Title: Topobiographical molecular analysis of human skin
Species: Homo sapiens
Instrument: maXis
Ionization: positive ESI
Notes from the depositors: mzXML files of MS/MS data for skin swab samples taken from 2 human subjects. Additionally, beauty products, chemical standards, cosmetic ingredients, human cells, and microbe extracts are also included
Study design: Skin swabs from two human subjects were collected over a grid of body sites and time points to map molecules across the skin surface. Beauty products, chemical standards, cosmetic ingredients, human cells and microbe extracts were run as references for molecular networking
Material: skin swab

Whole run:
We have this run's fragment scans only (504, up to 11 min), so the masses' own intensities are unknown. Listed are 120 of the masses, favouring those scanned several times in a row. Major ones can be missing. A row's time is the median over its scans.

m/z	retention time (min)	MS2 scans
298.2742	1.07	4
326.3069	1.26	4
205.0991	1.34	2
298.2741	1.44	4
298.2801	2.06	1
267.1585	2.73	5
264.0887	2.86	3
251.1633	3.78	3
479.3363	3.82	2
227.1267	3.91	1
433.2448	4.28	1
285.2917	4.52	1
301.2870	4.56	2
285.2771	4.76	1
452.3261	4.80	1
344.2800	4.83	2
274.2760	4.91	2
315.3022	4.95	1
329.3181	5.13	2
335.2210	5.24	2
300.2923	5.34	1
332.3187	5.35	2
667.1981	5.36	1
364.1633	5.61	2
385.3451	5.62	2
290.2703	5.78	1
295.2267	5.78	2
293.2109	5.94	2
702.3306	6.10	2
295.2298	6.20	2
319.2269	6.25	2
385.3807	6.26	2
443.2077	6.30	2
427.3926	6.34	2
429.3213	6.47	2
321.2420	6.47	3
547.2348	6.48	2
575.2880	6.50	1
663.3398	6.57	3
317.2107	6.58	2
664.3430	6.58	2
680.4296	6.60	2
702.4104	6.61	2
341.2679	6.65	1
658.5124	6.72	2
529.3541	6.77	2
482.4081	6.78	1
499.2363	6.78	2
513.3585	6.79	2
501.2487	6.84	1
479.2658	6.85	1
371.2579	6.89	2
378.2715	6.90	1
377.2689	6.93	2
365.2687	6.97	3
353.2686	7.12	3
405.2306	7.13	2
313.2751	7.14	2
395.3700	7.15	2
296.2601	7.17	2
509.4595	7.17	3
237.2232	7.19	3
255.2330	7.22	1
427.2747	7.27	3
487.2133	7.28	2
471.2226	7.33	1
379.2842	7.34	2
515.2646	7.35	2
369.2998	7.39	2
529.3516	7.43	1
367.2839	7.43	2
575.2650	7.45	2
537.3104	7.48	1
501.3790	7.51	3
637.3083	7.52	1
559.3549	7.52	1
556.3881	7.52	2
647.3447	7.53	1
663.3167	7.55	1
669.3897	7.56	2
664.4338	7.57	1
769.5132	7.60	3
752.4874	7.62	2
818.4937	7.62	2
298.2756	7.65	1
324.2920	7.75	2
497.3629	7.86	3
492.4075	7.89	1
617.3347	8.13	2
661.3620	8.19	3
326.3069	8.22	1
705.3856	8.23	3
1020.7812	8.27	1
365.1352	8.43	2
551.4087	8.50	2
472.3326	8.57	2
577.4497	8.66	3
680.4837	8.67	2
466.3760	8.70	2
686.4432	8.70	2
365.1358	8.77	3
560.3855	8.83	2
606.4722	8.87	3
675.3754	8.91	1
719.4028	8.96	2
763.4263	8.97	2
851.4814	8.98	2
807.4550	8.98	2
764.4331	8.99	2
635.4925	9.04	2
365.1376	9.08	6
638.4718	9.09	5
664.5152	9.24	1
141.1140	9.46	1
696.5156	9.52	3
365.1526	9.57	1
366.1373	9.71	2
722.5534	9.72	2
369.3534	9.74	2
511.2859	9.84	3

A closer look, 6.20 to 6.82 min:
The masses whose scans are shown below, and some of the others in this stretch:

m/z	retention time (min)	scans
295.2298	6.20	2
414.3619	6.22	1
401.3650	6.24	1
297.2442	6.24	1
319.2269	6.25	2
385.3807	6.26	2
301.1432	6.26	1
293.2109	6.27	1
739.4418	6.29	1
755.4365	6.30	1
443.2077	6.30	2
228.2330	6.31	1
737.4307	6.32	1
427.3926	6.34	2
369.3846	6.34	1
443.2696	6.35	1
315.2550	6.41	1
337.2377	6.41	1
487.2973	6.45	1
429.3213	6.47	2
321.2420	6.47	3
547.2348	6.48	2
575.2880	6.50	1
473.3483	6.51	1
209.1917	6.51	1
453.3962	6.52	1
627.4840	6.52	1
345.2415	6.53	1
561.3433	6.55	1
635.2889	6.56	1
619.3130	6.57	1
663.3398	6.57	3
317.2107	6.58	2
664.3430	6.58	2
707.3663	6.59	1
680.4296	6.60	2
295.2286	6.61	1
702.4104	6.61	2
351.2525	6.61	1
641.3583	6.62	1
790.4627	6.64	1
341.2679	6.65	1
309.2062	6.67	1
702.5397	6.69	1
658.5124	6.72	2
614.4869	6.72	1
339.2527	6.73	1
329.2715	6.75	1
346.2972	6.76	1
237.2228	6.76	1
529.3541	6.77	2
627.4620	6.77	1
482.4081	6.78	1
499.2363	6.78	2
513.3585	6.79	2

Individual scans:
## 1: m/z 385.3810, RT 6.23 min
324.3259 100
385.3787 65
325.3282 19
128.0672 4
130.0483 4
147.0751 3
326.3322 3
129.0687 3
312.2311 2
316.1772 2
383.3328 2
Best ion formula, uncertain: C23H49N2O2+. A better scan would help confirm this.
Candidates for C23H48N2O2 [M+H]+, with the chance of each: 31% N,N-dimethyl-3-(octadecanoylamino)propan-1-amine oxide, CCCCCCCCCCCCCCCCCC(=O)NCCC[N+](C)(C)[O-]; 69% something else
Peak assignments: 385.3787 = C23H49N2O2+ (precursor); 324.3259 = C21H42NO+ loss of C2H7NO

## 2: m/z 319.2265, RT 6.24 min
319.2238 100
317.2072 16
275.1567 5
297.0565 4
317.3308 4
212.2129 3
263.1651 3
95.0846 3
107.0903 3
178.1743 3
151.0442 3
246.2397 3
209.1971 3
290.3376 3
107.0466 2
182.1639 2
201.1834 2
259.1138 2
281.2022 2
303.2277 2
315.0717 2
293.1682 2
Ion formula C18H32NaO3+; adduct and structure open. This ion alone may not settle the call.

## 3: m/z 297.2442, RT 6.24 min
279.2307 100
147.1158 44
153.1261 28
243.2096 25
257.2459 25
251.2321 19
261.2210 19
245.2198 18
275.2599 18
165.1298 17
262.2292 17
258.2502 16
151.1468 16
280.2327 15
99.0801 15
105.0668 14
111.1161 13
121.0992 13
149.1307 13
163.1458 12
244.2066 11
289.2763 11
Ion formula C18H33O3+; adduct and structure open.
Peak assignments: 279.2307 = C18H31O2+ loss of H2O; 261.2210 = C18H29O+ loss of 2 H2O; 243.2096 = C18H27+ loss of 3 H2O; 163.1458 = C12H19+; 153.1261 = C10H17O+; 151.1468 = C11H19+; 149.1307 = C11H17+; 147.1158 = C11H15+; 121.0992 = C9H13+; 111.1161 = C8H15+; 99.0801 = C6H11O+

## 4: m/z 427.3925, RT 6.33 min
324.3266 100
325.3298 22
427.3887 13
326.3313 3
Tentatively carboxymethyl-dimethyl-[3-(octadecanoylamino)propyl]azanium, CCCCCCCCCCCCCCCCCC(=O)NCCC[N+](C)(C)CC(=O)[O-] or a related isomer (C25H50N2O3, [M+H]+).
Peak assignments: 427.3887 = C25H51N2O3+ (precursor); 324.3266 = C21H42NO+

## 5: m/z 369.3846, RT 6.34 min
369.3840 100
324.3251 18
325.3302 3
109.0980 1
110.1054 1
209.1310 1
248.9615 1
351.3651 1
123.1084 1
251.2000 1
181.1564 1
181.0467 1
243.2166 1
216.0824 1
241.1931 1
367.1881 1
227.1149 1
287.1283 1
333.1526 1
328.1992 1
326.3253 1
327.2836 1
Best ion formula, uncertain: C23H49N2O+. A better scan would help confirm this.
Candidates for C23H48N2O [M+H]+, with the chance of each: 31% Stearamidopropyl dimethylamine, CCCCCCCCCCCCCCCCCC(=O)NCCCN(C)C; 14% N-[3-(dimethylamino)propyl]-16-methylheptadecanamide, CC(C)CCCCCCCCCCCCCCC(=O)NCCCN(C)C; 4% N-[2-(dimethylamino)ethyl]-N-methyloctadecanamide, CCCCCCCCCCCCCCCCCC(=O)N(C)CCN(C)C; 4% N-[1-(dimethylamino)propan-2-yl]octadecanamide, CCCCCCCCCCCCCCCCCC(=O)NC(C)CN(C)C; 3% N-[3-(ethylamino)propyl]octadecanamide, CCCCCCCCCCCCCCCCCC(=O)NCCCNCC; 44% something else
Peak assignments: 369.3840 = C23H49N2O+ (precursor); 324.3251 = C21H42NO+ loss of C2H7N; 181.1564 = C12H21O+

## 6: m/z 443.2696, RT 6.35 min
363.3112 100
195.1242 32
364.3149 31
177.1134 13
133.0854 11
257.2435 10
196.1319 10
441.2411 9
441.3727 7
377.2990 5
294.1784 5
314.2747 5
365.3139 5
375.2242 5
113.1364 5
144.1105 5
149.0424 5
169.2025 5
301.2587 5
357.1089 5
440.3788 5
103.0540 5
Ion C20H43O8S+, likely [M+H]+ of C20H42O8S; structure open. A better scan would help confirm this.
Candidates for C20H42O8S [M+H]+, with the chance of each: 36% CCCCCCCCCCCCOCCOCCOCCOCCOS(=O)(=O)O; 64% something else
Peak assignments: 363.3112 = C20H43O5+ loss of SO3; 257.2435 = C16H33O2+; 133.0854 = C6H13O3+; 103.0540 = C8H7+

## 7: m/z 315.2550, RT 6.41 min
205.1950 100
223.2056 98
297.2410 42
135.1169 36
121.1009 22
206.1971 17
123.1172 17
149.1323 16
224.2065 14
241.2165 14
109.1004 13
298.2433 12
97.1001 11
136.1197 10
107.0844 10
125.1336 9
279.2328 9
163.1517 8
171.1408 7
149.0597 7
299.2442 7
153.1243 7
Ion C18H35O4+, likely [M+H]+ of C18H34O4; structure open. Likely class: Glycerolipids.
Peak assignments: 297.2410 = C18H33O3+ loss of H2O; 279.2328 = C18H31O2+ loss of 2 H2O; 241.2165 = C15H29O2+ loss of C3H6O2; 223.2056 = C15H27O+ loss of C3H8O3; 205.1950 = C15H25+; 149.1323 = C11H17+; 135.1169 = C10H15+; 125.1336 = C9H17+; 123.1172 = C9H15+; 121.1009 = C9H13+; 109.1004 = C8H13+; 107.0844 = C8H11+; 97.1001 = C7H13+

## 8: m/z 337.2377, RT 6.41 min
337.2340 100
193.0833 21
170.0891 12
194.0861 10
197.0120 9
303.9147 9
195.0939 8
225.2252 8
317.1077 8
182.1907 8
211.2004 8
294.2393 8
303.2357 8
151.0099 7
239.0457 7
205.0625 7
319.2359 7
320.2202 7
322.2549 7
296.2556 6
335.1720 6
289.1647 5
Appears at about the same time as scan 7, and the two masses fit one molecule, C18H34O4, as [M+H]+ there and [M+Na]+ here. So this ion is probably C18H34NaO4+.

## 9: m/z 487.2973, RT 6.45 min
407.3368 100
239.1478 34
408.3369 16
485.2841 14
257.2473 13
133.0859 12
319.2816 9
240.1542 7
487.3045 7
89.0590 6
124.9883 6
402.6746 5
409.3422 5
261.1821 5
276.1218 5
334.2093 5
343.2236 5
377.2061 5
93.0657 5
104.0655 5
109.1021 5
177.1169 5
Tentatively C12-alkyl-5-ethoxy-sulfate, CCCCCCCCCCCCOCCOCCOCCOCCOCCOS(=O)(=O)O or a related isomer (C22H46O9S, [M+H]+). A better scan would help confirm this.
Peak assignments: 407.3368 = C22H47O6+ loss of SO3; 319.2816 = C18H39O4+; 261.1821 = C17H25O2+; 257.2473 = C16H33O2+; 133.0859 = C6H13O3+; 124.9883 = C2H5O4S+; 109.1021 = C8H13+; 89.0590 = C4H9O2+

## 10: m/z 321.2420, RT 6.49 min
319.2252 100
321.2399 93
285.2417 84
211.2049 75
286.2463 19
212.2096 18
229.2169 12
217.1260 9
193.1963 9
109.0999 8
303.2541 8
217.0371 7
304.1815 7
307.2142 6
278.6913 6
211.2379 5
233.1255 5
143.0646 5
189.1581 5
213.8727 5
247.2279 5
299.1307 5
Best ion formula, uncertain: C20H33O3+. A better scan would help confirm this.

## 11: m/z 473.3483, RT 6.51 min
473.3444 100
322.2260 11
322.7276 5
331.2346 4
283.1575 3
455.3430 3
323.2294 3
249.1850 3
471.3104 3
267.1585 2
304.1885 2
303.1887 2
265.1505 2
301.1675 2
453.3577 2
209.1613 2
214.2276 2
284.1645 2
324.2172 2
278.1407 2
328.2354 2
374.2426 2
Best ion formula, uncertain: C26H49O7+. A better scan would help confirm this.

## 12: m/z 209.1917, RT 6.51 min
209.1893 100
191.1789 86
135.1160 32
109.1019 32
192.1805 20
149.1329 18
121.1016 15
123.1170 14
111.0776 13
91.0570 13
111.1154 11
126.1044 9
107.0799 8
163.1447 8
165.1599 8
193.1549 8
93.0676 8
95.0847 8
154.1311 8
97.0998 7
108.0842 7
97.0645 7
Ion C14H25O+, likely [M+H]+ of C14H24O; structure open.
Peak assignments: 209.1893 = C14H25O+ (precursor); 191.1789 = C14H23+ loss of H2O; 149.1329 = C11H17+ loss of C3H8O; 135.1160 = C10H15+ loss of C4H10O; 123.1170 = C9H15+ loss of C5H10O; 121.1016 = C9H13+ loss of C5H12O; 111.1154 = C8H15+ loss of C6H10O; 109.1019 = C8H13+; 97.0998 = C7H13+; 97.0645 = C6H9O+; 95.0847 = C7H11+; 93.0676 = C7H9+

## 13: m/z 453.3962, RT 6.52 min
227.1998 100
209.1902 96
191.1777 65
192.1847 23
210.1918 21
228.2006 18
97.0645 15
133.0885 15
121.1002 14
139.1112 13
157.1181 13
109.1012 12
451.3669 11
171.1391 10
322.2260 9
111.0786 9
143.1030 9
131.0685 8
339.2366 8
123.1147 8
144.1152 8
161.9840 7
Best ion formula, uncertain: C28H53O4+. Likely class: Fatty Acyls.
Peak assignments: 227.1998 = C14H27O2+; 209.1902 = C14H25O+; 191.1777 = C14H23+; 139.1112 = C9H15O+; 131.0685 = C6H11O3+; 123.1147 = C9H15+; 121.1002 = C9H13+; 111.0786 = C7H11O+; 109.1012 = C8H13+; 97.0645 = C6H9O+

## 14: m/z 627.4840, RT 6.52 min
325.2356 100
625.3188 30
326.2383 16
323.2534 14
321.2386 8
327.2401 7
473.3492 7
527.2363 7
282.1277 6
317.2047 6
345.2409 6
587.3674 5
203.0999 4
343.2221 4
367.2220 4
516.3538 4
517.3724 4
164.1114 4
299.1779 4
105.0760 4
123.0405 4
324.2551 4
Best ion formula, uncertain: C34H68NaO8+. A better scan would help confirm this.
Peak assignments: 473.3492 = C26H49O7+

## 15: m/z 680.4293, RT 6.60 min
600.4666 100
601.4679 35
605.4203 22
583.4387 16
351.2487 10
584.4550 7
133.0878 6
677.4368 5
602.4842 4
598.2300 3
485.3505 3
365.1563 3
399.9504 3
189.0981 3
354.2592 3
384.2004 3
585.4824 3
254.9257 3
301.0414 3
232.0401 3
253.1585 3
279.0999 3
Best ion formula, uncertain: C30H66NO13S+. This ion alone may not settle the call.

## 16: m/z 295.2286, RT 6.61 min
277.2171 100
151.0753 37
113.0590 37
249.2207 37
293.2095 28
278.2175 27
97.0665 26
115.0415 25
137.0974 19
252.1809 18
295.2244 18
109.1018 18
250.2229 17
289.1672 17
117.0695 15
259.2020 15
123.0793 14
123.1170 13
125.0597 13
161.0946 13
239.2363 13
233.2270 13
Best ion formula, uncertain: C18H31O3+.
Peak assignments: 295.2244 = C18H31O3+ (precursor); 277.2171 = C18H29O2+ loss of H2O; 259.2020 = C18H27O+ loss of 2 H2O; 249.2207 = C17H29O+ loss of CH2O2; 239.2363 = C16H31O+ loss of C2O2; 233.2270 = C17H29+ loss of CH2O3; 161.0946 = C11H13O+; 151.0753 = C9H11O2+; 125.0597 = C7H9O2+; 123.1170 = C9H15+; 123.0793 = C8H11O+; 117.0695 = C9H9+; 113.0590 = C6H9O2+; 109.1018 = C8H13+

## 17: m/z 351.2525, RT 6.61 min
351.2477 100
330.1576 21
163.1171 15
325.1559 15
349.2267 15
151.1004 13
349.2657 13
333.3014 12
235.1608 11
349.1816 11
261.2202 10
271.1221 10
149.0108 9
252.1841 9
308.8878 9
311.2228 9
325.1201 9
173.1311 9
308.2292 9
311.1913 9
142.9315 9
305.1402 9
Best ion formula, uncertain: C19H36NaO4+. This ion alone may not settle the call. Some main peaks are unassigned, so the spectrum may be mixed.

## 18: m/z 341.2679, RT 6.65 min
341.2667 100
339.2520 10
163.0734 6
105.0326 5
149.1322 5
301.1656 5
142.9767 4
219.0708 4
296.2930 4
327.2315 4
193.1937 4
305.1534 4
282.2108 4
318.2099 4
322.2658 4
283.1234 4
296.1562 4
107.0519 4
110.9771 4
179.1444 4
Best ion formula, uncertain: C20H37O4+. This ion alone may not settle the call.

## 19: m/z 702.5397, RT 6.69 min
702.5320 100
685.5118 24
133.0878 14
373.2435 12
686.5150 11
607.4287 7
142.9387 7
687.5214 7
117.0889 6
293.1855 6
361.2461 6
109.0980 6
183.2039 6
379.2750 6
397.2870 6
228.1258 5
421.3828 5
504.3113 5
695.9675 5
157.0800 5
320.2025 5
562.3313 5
Best ion formula, uncertain: C35H76NO12+. A better scan would help confirm this.

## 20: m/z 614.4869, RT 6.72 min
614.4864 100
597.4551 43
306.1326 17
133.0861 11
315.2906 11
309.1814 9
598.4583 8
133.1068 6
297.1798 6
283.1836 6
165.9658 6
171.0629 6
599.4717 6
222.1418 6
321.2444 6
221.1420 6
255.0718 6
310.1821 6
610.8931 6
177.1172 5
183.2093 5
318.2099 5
Best ion formula, uncertain: C31H68NO10+. A better scan would help confirm this.

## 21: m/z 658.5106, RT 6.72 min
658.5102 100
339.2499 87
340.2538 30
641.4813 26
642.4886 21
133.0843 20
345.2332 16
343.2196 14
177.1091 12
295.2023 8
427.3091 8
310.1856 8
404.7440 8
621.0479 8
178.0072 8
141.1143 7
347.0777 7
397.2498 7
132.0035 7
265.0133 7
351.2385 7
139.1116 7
Ion C33H72NO11+, likely [M+NH4]+ of C33H68O11; structure open. Likely class: Organooxygen compounds. A better scan would help confirm this.
Candidates for C33H68O11 [M+NH4]+, with the chance of each: 33% C13-Alcohol-10-ethoxylate, CCCCCCCCCCCCCOCCOCCOCCOCCOCCOCCOCCOCCOCCOCCO; 9% CC(C)CCCCCCCCCCOCCOCCOCCOCCOCCOCCOCCOCCOCCOCCO; 58% something else
Peak assignments: 658.5102 = C33H72NO11+ (precursor); 641.4813 = C33H69O11+ loss of NH3; 339.2499 = C20H35O4+; 310.1856 = C13H28NO7+; 295.2023 = C21H27O+; 177.1091 = C8H17O4+; 139.1116 = C9H15O+; 133.0843 = C6H13O3+

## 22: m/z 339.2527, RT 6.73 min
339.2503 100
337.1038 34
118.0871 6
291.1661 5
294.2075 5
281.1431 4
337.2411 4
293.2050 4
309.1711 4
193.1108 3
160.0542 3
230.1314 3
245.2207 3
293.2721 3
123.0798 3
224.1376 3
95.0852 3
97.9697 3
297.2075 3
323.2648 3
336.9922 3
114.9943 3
Best ion formula, uncertain: C18H36NaO4+. This ion alone may not settle the call.

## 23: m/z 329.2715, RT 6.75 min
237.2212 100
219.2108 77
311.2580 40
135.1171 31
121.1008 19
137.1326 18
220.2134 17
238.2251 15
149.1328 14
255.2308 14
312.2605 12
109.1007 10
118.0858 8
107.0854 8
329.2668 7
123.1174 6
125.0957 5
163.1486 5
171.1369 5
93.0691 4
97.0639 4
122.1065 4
Probably MG 16:1, C19H36O4, as [M+H]+.
Peak assignments: 329.2668 = C19H37O4+ (precursor); 311.2580 = C19H35O3+ loss of H2O; 255.2308 = C16H31O2+ loss of C3H6O2; 237.2212 = C16H29O+ loss of C3H8O3; 219.2108 = C16H27+; 171.1369 = C10H19O2+; 163.1486 = C12H19+; 149.1328 = C11H17+; 137.1326 = C10H17+; 135.1171 = C10H15+; 125.0957 = C8H13O+; 123.1174 = C9H15+; 121.1008 = C9H13+; 109.1007 = C8H13+; 107.0854 = C8H11+; 93.0691 = C7H9+

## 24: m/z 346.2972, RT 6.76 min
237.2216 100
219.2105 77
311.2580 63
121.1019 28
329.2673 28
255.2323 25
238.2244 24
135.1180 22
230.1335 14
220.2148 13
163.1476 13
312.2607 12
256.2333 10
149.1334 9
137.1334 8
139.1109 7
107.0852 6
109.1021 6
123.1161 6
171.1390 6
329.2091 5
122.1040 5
Elutes with scan 23, and together they fit one molecule, C19H36O4, as [M+H]+ there and [M+NH4]+ here. So this ion is probably C19H40NO4+.
Peak assignments: 329.2673 = C19H37O4+ loss of NH3; 311.2580 = C19H35O3+ loss of H2O + NH3; 255.2323 = C16H31O2+ loss of C3H9NO2; 237.2216 = C16H29O+; 219.2105 = C16H27+; 171.1390 = C10H19O2+; 163.1476 = C12H19+; 149.1334 = C11H17+; 139.1109 = C9H15O+; 137.1334 = C10H17+; 123.1161 = C9H15+; 121.1019 = C9H13+; 109.1021 = C8H13+; 107.0852 = C8H11+

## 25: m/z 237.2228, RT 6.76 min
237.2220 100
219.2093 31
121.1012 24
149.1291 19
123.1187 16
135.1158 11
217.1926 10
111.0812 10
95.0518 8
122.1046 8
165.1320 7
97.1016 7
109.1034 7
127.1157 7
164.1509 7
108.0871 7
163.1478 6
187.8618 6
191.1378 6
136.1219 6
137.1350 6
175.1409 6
Ion formula C16H29O+; adduct and structure open.

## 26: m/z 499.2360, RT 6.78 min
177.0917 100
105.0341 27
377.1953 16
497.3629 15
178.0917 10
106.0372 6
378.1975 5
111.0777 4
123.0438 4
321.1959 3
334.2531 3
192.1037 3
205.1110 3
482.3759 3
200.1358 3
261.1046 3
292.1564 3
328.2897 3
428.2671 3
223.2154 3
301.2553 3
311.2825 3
Best ion formula, uncertain: C28H35O8+. This ion alone may not settle the call.
Peak assignments: 377.1953 = C21H29O6+; 177.0917 = C11H13O2+; 105.0341 = C7H5O+

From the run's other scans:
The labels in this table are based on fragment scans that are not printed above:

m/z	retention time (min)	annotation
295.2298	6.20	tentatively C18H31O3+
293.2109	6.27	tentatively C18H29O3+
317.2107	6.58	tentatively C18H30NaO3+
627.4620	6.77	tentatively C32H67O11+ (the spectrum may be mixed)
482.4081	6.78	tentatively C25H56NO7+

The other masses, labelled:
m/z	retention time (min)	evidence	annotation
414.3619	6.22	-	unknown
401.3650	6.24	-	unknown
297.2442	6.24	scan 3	C18H33O3+
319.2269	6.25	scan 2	probably C18H32NaO3+
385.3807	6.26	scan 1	tentatively C23H49N2O2+
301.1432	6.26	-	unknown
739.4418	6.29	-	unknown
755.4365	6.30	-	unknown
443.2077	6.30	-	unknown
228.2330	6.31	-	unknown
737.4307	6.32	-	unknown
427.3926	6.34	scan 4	tentatively carboxymethyl-dimethyl-[3-(octadecanoylamino)propyl]azanium or an isomer, C25H50N2O3 [M+H]+, usually a lab contaminant
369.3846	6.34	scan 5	tentatively C23H49N2O+
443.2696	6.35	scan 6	probably C20H42O8S [M+H]+
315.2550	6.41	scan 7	probably C18H34O4 [M+H]+
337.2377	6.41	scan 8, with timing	probably [M+Na]+ of the molecule that gives 315.2550 (C18H34O4)
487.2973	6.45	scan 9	tentatively C12-alkyl-5-ethoxy-sulfate or an isomer, C22H46O9S [M+H]+, usually a lab contaminant
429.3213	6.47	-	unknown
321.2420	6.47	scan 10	tentatively C20H33O3+
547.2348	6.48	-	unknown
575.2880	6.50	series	probably a PEG-type polymer or detergent, in a series with steps of C2H4O
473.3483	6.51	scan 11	tentatively C26H49O7+
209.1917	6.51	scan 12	probably C14H24O [M+H]+
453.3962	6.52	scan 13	tentatively C28H53O4+
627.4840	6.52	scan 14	tentatively C34H68NaO8+
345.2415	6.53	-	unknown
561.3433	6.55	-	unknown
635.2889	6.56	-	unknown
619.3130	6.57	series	probably a PEG-type polymer or detergent, in a series with steps of C2H4O
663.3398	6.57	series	probably a PEG-type polymer or detergent, in a series with steps of C2H4O
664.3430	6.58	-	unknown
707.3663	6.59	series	probably a PEG-type polymer or detergent, in a series with steps of C2H4O
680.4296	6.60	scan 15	tentatively C30H66NO13S+
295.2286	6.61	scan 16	tentatively C18H31O3+
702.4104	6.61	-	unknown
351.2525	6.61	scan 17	tentatively C19H36NaO4+ (the spectrum may be mixed)
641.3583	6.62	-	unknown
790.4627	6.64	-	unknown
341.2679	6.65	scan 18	tentatively C20H37O4+
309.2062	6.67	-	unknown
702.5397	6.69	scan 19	tentatively C35H76NO12+
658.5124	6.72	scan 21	probably C33H68O11 [M+NH4]+
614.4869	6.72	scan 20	tentatively C31H68NO10+
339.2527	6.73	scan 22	tentatively C18H36NaO4+
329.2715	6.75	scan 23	likely MG 16:1, C19H36O4 [M+H]+
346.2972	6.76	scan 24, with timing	probably [M+NH4]+ of the molecule that gives 329.2715 (likely MG 16:1)
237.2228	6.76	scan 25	probably C16H29O+
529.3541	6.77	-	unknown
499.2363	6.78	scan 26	tentatively C28H35O8+
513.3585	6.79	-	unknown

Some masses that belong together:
- At 6.41 min, 2 masses probably come from one molecule, C18H34O4: 315.2550 [M+H]+ and 337.2377 [M+Na]+.
- At 6.75 min, 2 masses probably come from one molecule, likely MG 16:1 (C19H36O4): 329.2715 [M+H]+ and 346.2972 [M+NH4]+.